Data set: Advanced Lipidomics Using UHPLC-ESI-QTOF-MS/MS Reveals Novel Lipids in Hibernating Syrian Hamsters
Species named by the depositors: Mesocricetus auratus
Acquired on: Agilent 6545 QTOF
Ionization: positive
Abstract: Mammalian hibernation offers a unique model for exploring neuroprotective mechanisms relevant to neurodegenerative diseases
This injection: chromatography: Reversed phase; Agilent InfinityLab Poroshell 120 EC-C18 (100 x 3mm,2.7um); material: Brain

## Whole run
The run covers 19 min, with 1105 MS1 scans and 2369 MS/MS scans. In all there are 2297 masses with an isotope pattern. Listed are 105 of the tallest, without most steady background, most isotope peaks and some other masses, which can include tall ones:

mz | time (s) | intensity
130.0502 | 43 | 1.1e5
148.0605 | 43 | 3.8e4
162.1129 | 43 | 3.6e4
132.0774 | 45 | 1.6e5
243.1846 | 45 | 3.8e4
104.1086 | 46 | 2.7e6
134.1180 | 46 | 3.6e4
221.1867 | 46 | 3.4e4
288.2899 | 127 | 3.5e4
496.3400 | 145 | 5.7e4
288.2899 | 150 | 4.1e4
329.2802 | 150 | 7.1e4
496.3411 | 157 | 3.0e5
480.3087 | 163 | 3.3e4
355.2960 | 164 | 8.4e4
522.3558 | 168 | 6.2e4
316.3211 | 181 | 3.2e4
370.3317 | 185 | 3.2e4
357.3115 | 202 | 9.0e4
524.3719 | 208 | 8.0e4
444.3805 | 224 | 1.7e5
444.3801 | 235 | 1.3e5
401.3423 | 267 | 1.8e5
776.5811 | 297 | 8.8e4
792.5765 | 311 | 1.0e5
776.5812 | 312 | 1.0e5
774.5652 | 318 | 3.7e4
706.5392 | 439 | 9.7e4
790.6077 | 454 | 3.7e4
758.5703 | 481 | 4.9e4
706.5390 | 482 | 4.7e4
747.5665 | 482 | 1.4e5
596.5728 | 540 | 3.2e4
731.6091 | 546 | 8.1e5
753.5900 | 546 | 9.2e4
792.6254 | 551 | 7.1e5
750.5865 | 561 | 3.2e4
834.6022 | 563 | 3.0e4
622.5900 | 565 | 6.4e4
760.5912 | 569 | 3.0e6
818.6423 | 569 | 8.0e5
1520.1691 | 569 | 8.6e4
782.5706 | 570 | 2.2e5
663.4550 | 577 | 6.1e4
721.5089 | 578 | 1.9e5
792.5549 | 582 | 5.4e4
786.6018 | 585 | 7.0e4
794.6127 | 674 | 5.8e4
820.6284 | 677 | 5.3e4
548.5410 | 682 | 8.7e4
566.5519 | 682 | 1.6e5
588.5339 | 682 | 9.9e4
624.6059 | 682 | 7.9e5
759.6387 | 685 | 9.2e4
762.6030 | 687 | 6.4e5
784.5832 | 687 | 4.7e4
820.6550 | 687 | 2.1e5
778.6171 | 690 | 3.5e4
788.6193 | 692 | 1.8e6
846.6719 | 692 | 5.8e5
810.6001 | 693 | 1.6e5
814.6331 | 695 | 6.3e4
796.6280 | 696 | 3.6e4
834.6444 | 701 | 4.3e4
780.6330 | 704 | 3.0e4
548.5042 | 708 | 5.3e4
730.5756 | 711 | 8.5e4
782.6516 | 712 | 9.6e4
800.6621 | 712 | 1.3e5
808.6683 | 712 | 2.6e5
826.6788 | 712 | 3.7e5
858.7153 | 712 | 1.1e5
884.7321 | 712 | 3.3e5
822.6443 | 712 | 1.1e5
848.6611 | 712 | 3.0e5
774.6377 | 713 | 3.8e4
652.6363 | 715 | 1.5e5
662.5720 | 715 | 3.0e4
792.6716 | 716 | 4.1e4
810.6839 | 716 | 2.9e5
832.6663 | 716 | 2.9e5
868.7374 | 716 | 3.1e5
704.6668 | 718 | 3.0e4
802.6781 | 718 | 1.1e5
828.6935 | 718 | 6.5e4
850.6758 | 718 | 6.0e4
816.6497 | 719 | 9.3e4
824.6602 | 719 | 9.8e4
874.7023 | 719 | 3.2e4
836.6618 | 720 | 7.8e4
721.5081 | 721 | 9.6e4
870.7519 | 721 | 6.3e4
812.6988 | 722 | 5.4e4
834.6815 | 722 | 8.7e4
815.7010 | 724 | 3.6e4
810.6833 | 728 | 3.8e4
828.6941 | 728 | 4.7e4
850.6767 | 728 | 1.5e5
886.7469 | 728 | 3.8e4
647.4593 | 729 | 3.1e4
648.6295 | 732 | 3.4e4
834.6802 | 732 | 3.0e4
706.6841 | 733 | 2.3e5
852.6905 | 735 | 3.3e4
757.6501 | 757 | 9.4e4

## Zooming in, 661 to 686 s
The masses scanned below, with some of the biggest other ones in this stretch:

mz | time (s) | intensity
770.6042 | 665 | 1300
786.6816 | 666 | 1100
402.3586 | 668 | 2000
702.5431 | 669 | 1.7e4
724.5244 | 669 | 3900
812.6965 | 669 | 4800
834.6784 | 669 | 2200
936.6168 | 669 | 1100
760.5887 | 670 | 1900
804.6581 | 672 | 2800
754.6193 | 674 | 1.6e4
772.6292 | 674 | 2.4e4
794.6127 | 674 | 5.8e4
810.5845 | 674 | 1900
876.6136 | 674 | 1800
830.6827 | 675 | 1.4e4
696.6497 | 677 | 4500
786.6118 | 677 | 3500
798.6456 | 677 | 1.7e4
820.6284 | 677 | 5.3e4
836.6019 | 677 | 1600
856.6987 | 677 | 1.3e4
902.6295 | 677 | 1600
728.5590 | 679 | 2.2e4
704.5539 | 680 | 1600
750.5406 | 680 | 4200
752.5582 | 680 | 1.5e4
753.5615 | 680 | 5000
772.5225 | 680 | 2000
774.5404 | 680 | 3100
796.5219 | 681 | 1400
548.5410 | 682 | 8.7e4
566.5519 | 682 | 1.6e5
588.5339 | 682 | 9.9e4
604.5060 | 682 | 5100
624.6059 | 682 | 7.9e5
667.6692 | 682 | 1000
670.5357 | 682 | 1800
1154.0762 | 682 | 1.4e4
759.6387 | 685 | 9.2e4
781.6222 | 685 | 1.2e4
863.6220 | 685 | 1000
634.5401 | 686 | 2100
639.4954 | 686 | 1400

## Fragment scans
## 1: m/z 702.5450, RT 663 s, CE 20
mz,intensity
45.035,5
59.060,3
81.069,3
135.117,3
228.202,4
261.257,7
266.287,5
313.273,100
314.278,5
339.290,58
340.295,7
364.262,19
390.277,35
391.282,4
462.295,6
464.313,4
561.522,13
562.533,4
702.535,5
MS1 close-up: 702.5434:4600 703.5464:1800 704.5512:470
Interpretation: C39H77NO7P+; most likely C39H76NO7P as [M+H]+. No structure assigned. (p = 0.94). Class: Glycerophospholipids.
Peak formulas, by exact mass:
- 261.257: C19H33+
- 313.273: C19H37O3+
- 339.290: C21H39O3+
- 390.277: C20H41NO4P+
- 561.522: C37H69O3+ loss of C2H8NO4P
- 702.535: C39H77NO7P+ (precursor)

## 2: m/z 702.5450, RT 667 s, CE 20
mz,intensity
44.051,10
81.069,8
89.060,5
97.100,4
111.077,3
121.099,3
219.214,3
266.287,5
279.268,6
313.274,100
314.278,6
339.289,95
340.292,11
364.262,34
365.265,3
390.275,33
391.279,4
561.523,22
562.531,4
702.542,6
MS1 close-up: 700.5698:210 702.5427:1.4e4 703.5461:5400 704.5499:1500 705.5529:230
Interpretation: The ion is C39H77NO7P+. (p = 1.00). Class: Glycerophospholipids.
Peak formulas, by exact mass:
- 81.069: C6H9+
- 97.100: C7H13+
- 279.268: C19H35O+
- 313.274: C19H37O3+
- 339.289: C21H39O3+
- 390.275: C20H41NO4P+
- 561.523: C37H69O3+ loss of C2H8NO4P
- 702.542: C39H77NO7P+ (precursor)

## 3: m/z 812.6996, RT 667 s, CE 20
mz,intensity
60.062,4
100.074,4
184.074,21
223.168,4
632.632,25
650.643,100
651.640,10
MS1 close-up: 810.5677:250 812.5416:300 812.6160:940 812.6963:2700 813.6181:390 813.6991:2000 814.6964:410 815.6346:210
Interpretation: C48H94NO8+; most likely C48H93NO8 as [M+H]+. No structure assigned. (p = 0.94). Class: Sphingolipids.
Peak formulas, by exact mass:
- 223.168: C14H23O2+
- 632.632: C42H82NO2+ loss of C6H12O6
- 650.643: C42H84NO3+ loss of C6H10O5

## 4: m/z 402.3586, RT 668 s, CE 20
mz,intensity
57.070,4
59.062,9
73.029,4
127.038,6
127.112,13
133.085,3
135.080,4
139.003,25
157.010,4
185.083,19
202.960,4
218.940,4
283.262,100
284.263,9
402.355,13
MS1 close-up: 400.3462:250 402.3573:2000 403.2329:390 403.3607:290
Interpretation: Tentative composition C23H48NO4+. The call may need more than this one scan. (p = 0.68).
Structure candidates for C23H48NO4 [M]+, most likely first:
- 0.43 2-hexadecanoyloxyethyl-bis(2-hydroxyethyl)-methylazanium, CCCCCCCCCCCCCCCC(=O)OCC[N+](C)(CCO)CCO
- 0.57 not listed
Peak formulas, by exact mass:
- 57.070: C4H9+
- 127.112: C8H15O+
- 135.080: C9H11O+
- 283.262: C18H35O2+ loss of C5H13NO2
- 402.355: C23H48NO4+ (precursor)

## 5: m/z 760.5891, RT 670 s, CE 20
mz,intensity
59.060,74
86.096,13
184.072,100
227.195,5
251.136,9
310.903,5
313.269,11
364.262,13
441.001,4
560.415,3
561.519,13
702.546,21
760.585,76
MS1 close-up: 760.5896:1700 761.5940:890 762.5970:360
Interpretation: Level 3: PC 34:1 | C42H82NO8P | [M+H]+.
Peak formulas, by exact mass:
- 86.096: C5H12N+
- 184.072: C5H15NO4P+
- 364.262: C18H39NO4P+
- 760.585: C42H83NO8P+ (precursor)

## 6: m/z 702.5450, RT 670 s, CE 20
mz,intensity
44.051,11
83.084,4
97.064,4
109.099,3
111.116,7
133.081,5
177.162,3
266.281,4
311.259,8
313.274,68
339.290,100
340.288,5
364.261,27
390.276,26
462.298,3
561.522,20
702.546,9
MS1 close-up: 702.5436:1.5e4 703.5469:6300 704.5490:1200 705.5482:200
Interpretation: The ion is C39H77NO7P+. (p = 1.00). Class: Glycerophospholipids.
Peak formulas, by exact mass:
- 111.116: C8H15+
- 311.259: C19H35O3+
- 313.274: C19H37O3+
- 339.290: C21H39O3+
- 364.261: C18H39NO4P+
- 390.276: C20H41NO4P+
- 561.522: C37H69O3+ loss of C2H8NO4P
- 702.546: C39H77NO7P+ (precursor)

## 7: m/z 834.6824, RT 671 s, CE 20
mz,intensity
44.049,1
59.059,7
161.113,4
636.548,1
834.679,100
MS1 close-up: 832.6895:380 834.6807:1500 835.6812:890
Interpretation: Appears at about the same time as scan 3, and together they fit one molecule, C48H93NO8, as [M+H]+ there and [M+Na]+ here. That would make the ion C48H93NNaO8+.

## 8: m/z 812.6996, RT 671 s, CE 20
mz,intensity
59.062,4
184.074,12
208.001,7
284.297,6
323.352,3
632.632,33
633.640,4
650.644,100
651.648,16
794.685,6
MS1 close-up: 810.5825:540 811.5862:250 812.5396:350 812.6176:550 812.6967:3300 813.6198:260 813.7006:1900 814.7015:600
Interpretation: Precursor loses C6H10O5 to 650.644, C6H12O6 to 632.632. Formula: undetermined. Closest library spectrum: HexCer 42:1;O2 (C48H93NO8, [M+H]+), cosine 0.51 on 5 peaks; too weak to name it.

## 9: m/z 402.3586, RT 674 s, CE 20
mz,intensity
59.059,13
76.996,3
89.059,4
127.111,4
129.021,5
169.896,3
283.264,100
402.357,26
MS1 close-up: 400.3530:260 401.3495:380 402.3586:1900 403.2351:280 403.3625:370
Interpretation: Candidate ion formulas, none certain: C23H48NO4+, score 0.83. Assuming C23H48NO4+: fragment formulas: 283.264 C18H35O2+, 127.111 C8H15O+. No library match.

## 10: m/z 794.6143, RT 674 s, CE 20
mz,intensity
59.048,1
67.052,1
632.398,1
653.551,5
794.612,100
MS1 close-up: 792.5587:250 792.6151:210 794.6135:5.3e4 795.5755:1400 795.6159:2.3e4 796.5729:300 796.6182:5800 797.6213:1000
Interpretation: [M+Na]+ of HexCer 38:1;O3, C44H85NO9. Another ion of the same compound would help confirm this. (p = 0.91).
Peak formulas, by exact mass:
- 59.048: C3H7O+
- 653.551: C43H73O4+
- 794.612: C44H85NNaO9+ (precursor)

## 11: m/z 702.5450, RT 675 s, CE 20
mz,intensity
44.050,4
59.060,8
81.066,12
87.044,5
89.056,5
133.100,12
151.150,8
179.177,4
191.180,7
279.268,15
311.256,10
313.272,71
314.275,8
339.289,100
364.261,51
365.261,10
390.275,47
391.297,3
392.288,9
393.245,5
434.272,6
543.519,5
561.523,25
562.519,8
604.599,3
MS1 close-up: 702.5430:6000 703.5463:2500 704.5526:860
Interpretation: C39H77NO7P+; most likely C39H76NO7P as [M+H]+. No structure assigned. (p = 0.95). Class: Glycerophospholipids.
Peak formulas, by exact mass:
- 87.044: C4H7O2+
- 191.180: C14H23+
- 279.268: C19H35O+
- 313.272: C19H37O3+
- 339.289: C21H39O3+
- 364.261: C18H39NO4P+
- 561.523: C37H69O3+ loss of C2H8NO4P
- 562.519: C36H68NO3+ loss of C3H9O4P

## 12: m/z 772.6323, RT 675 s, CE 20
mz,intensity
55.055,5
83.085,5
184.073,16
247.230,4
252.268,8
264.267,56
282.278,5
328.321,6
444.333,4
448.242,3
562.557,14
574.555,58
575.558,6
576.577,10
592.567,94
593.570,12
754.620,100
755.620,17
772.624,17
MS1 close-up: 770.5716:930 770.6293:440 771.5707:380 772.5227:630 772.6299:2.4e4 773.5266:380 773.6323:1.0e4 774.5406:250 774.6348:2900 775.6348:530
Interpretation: Elutes with scan 10, and the two masses fit one molecule, C44H85NO9, as [M+Na]+ there and [M+H]+ here. [M+H]+ of HexCer 38:1;O3, C44H85NO9. (p = 0.96).
Peak formulas, by exact mass:
- 83.085: C6H11+
- 252.268: C17H34N+
- 264.267: C18H34N+
- 282.278: C18H36NO+
- 328.321: C20H42NO2+
- 444.333: C24H46NO6+
- 562.557: C37H72NO2+
- 574.555: C38H72NO2+ loss of C6H14O7
- 592.567: C38H74NO3+ loss of C6H12O6
- 754.620: C44H84NO8+ loss of H2O
- 772.624: C44H86NO9+ (precursor)

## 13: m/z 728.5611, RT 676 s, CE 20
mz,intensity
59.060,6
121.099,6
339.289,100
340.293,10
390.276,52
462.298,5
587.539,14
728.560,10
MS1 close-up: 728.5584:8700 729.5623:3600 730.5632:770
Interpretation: Tentatively the lipid PE O-36:3 (C41H78NO7P, [M+H]+). (p = 0.54).
Peak formulas, by exact mass:
- 339.289: C21H39O3+
- 390.276: C20H41NO4P+
- 462.298: C23H45NO6P+
- 587.539: C39H71O3+ loss of C2H8NO4P
- 728.560: C41H79NO7P+ (precursor)

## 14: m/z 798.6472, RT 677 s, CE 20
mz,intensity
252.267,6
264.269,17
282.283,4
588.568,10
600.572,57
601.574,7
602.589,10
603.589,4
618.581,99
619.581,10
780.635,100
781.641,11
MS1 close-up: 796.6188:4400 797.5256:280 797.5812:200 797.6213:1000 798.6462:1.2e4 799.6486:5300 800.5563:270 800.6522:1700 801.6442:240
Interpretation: C46H88NO9+; most likely C46H87NO9 as [M+H]+. No structure assigned. (p = 0.98).
Peak formulas, by exact mass:
- 264.269: C18H34N+
- 600.572: C40H74NO2+ loss of C6H14O7
- 618.581: C40H76NO3+ loss of C6H12O6
- 619.581: C44H75O+
- 780.635: C46H86NO8+ loss of H2O

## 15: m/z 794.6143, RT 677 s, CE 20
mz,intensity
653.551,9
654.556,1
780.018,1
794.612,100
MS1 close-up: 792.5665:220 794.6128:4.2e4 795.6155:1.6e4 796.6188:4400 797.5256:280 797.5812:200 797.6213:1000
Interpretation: [M+Na]+ of HexCer 38:1;O3, C44H85NO9. Another ion of the same compound would help confirm this. (p = 0.91).
Peak formulas, by exact mass:
- 653.551: C43H73O4+
- 794.612: C44H85NNaO9+ (precursor)

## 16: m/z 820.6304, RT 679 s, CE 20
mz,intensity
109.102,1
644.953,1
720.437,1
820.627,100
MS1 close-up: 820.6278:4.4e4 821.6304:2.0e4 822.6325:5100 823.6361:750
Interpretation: Appears at about the same time as scan 14, and together they fit one molecule, C46H87NO9, as [M+H]+ there and [M+Na]+ here. So this ion is probably C46H87NNaO9+.

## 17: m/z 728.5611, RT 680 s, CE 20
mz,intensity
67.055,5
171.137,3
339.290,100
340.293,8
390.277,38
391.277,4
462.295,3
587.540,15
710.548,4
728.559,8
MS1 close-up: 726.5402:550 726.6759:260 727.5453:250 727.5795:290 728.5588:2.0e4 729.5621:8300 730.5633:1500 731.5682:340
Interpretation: Tentatively the lipid PE O-36:3 (C41H78NO7P, [M+H]+). (p = 0.54).
Peak formulas, by exact mass:
- 67.055: C5H7+
- 339.290: C21H39O3+
- 390.277: C20H41NO4P+
- 587.540: C39H71O3+ loss of C2H8NO4P
- 728.559: C41H79NO7P+ (precursor)

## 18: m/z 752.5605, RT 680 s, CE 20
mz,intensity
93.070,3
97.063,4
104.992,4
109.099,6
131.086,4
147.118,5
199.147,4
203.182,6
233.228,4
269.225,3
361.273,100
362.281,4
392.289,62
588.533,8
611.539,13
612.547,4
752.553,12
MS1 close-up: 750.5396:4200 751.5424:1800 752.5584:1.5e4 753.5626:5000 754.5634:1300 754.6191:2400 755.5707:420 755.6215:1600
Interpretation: The ion is C43H79NO7P+. (p = 0.99). Class: Glycerophospholipids.
Peak formulas, by exact mass:
- 361.273: C23H37O3+
- 588.533: C38H70NO3+ loss of C5H9O4P
- 611.539: C41H71O3+ loss of C2H8NO4P
- 752.553: C43H79NO7P+ (precursor)

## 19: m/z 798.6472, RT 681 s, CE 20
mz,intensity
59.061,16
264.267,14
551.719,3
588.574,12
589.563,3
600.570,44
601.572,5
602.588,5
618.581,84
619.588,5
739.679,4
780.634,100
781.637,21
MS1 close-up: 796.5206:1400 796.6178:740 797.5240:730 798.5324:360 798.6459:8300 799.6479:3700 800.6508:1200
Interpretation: C46H88NO9+; most likely C46H87NO9 as [M+H]+. No structure assigned. (p = 0.98).
Peak formulas, by exact mass:
- 600.570: C40H74NO2+ loss of C6H14O7
- 602.588: C40H76NO2+ loss of C6H12O7
- 618.581: C40H76NO3+ loss of C6H12O6
- 780.634: C46H86NO8+ loss of H2O

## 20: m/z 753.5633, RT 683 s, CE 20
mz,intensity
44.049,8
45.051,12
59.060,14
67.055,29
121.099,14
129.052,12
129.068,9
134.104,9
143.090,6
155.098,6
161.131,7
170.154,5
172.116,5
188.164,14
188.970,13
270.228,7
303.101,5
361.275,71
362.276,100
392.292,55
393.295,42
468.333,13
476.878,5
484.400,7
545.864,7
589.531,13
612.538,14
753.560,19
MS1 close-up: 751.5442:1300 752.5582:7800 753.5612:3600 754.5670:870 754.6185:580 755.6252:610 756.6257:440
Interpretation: The ion is C43H79NO7P+. The selected precursor is its M+1 isotope peak.

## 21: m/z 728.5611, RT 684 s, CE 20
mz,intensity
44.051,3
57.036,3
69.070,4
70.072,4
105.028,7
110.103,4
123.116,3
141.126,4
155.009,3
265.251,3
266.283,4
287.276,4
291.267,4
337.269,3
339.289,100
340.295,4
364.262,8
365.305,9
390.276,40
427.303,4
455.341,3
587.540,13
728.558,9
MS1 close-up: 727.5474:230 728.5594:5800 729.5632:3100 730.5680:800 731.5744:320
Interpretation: Tentatively the lipid PE O-36:3 (C41H78NO7P, [M+H]+). (p = 0.53).
Peak formulas, by exact mass:
- 69.070: C5H9+
- 291.267: C20H35O+
- 339.289: C21H39O3+
- 365.305: C23H41O3+
- 390.276: C20H41NO4P+
- 587.540: C39H71O3+ loss of C2H8NO4P
- 728.558: C41H79NO7P+ (precursor)

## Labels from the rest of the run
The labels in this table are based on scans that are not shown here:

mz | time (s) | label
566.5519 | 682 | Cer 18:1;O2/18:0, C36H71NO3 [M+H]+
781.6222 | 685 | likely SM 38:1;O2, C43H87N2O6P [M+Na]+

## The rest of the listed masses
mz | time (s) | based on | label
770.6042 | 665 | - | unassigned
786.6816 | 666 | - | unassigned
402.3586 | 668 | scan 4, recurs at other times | tentatively C23H48NO4+ (perhaps background, or a peak's tail)
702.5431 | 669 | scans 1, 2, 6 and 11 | probably C39H76NO7P [M+H]+
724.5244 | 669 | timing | probably [M+Na]+ of the molecule that gives 702.5431 (C39H76NO7P)
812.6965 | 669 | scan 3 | probably C48H93NO8 [M+H]+
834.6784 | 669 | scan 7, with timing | probably [M+Na]+ of the molecule that gives 812.6965 (C48H93NO8)
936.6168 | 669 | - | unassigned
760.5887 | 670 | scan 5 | PC 34:1, C42H82NO8P [M+H]+
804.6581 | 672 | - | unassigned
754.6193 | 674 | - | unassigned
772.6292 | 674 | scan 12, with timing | probably [M+H]+ of the molecule that gives 794.6127 (likely HexCer 38:1;O3)
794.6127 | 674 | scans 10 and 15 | likely HexCer 38:1;O3, C44H85NO9 [M+Na]+
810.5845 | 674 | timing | probably [M+K]+ of the molecule that gives 794.6127 (likely HexCer 38:1;O3)
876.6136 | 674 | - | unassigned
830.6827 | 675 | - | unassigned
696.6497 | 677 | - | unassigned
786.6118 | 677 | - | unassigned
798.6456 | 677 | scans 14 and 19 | probably C46H87NO9 [M+H]+
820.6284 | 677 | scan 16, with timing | probably [M+Na]+ of the molecule that gives 798.6456 (C46H87NO9)
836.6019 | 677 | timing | probably [M+K]+ of the molecule that gives 798.6456 (C46H87NO9)
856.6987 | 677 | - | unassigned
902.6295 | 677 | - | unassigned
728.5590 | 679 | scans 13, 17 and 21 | tentatively PE O-36:3, C41H78NO7P [M+H]+
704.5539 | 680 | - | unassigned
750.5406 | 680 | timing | probably [M+Na]+ of the molecule that gives 728.5590 (tentatively PE O-36:3)
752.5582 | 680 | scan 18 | C43H79NO7P+, which with 774.5404 and 796.5219 fits [M+H]+ of C43H78NO7P
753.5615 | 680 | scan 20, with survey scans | probably an isotope peak of 752.5582
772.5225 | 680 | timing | probably [M+2Na-H]+ of the molecule that gives 728.5590 (tentatively PE O-36:3)
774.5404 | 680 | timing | probably [M+Na]+ of the molecule that gives 752.5582 (C43H78NO7P)
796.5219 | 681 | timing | probably [M+2Na-H]+ of the molecule that gives 752.5582 (C43H78NO7P)
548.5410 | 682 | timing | probably [M+H-H2O]+ of the molecule that gives 566.5519 (Cer 18:1;O2/18:0)
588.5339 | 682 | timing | probably [M+Na]+ of the molecule that gives 566.5519 (Cer 18:1;O2/18:0)
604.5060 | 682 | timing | probably [M+K]+ of the molecule that gives 566.5519 (Cer 18:1;O2/18:0)
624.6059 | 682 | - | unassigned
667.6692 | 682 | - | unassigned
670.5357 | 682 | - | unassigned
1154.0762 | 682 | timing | probably [2M+Na]+ of the molecule that gives 566.5519 (Cer 18:1;O2/18:0)
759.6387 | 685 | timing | probably [M+H]+ of the molecule that gives 781.6222 (likely SM 38:1;O2)
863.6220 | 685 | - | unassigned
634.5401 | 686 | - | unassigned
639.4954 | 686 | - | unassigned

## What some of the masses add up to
- At 669 s, 2 masses probably come from one molecule, C39H76NO7P: 702.5431 [M+H]+ and 724.5244 [M+Na]+.
- At 669 s, 2 masses probably come from one molecule, C48H93NO8: 812.6965 [M+H]+ and 834.6784 [M+Na]+.
- At 674 s, 3 masses probably come from one molecule, likely HexCer 38:1;O3 (C44H85NO9): 794.6127 [M+Na]+, 772.6292 [M+H]+ and 810.5845 [M+K]+.
- At 677 s, 3 masses probably come from one molecule, C46H87NO9: 798.6456 [M+H]+, 820.6284 [M+Na]+ and 836.6019 [M+K]+.
- At 679 s, 3 masses probably come from one molecule, tentatively PE O-36:3 (C41H78NO7P): 728.5590 [M+H]+, 750.5406 [M+Na]+ and 772.5225 [M+2Na-H]+.
- At 680 s, 3 masses probably come from one molecule, C43H78NO7P: 752.5582 [M+H]+, 774.5404 [M+Na]+ and 796.5219 [M+2Na-H]+.
- At 682 s, 5 masses probably come from one molecule, Cer 18:1;O2/18:0 (C36H71NO3): 566.5519 [M+H]+, 588.5339 [M+Na]+, 604.5060 [M+K]+, 548.5410 [M+H-H2O]+ and 1154.0762 [2M+Na]+.
- At 685 s, 2 masses probably come from one molecule, likely SM 38:1;O2 (C43H87N2O6P): 781.6222 [M+Na]+ and 759.6387 [M+H]+.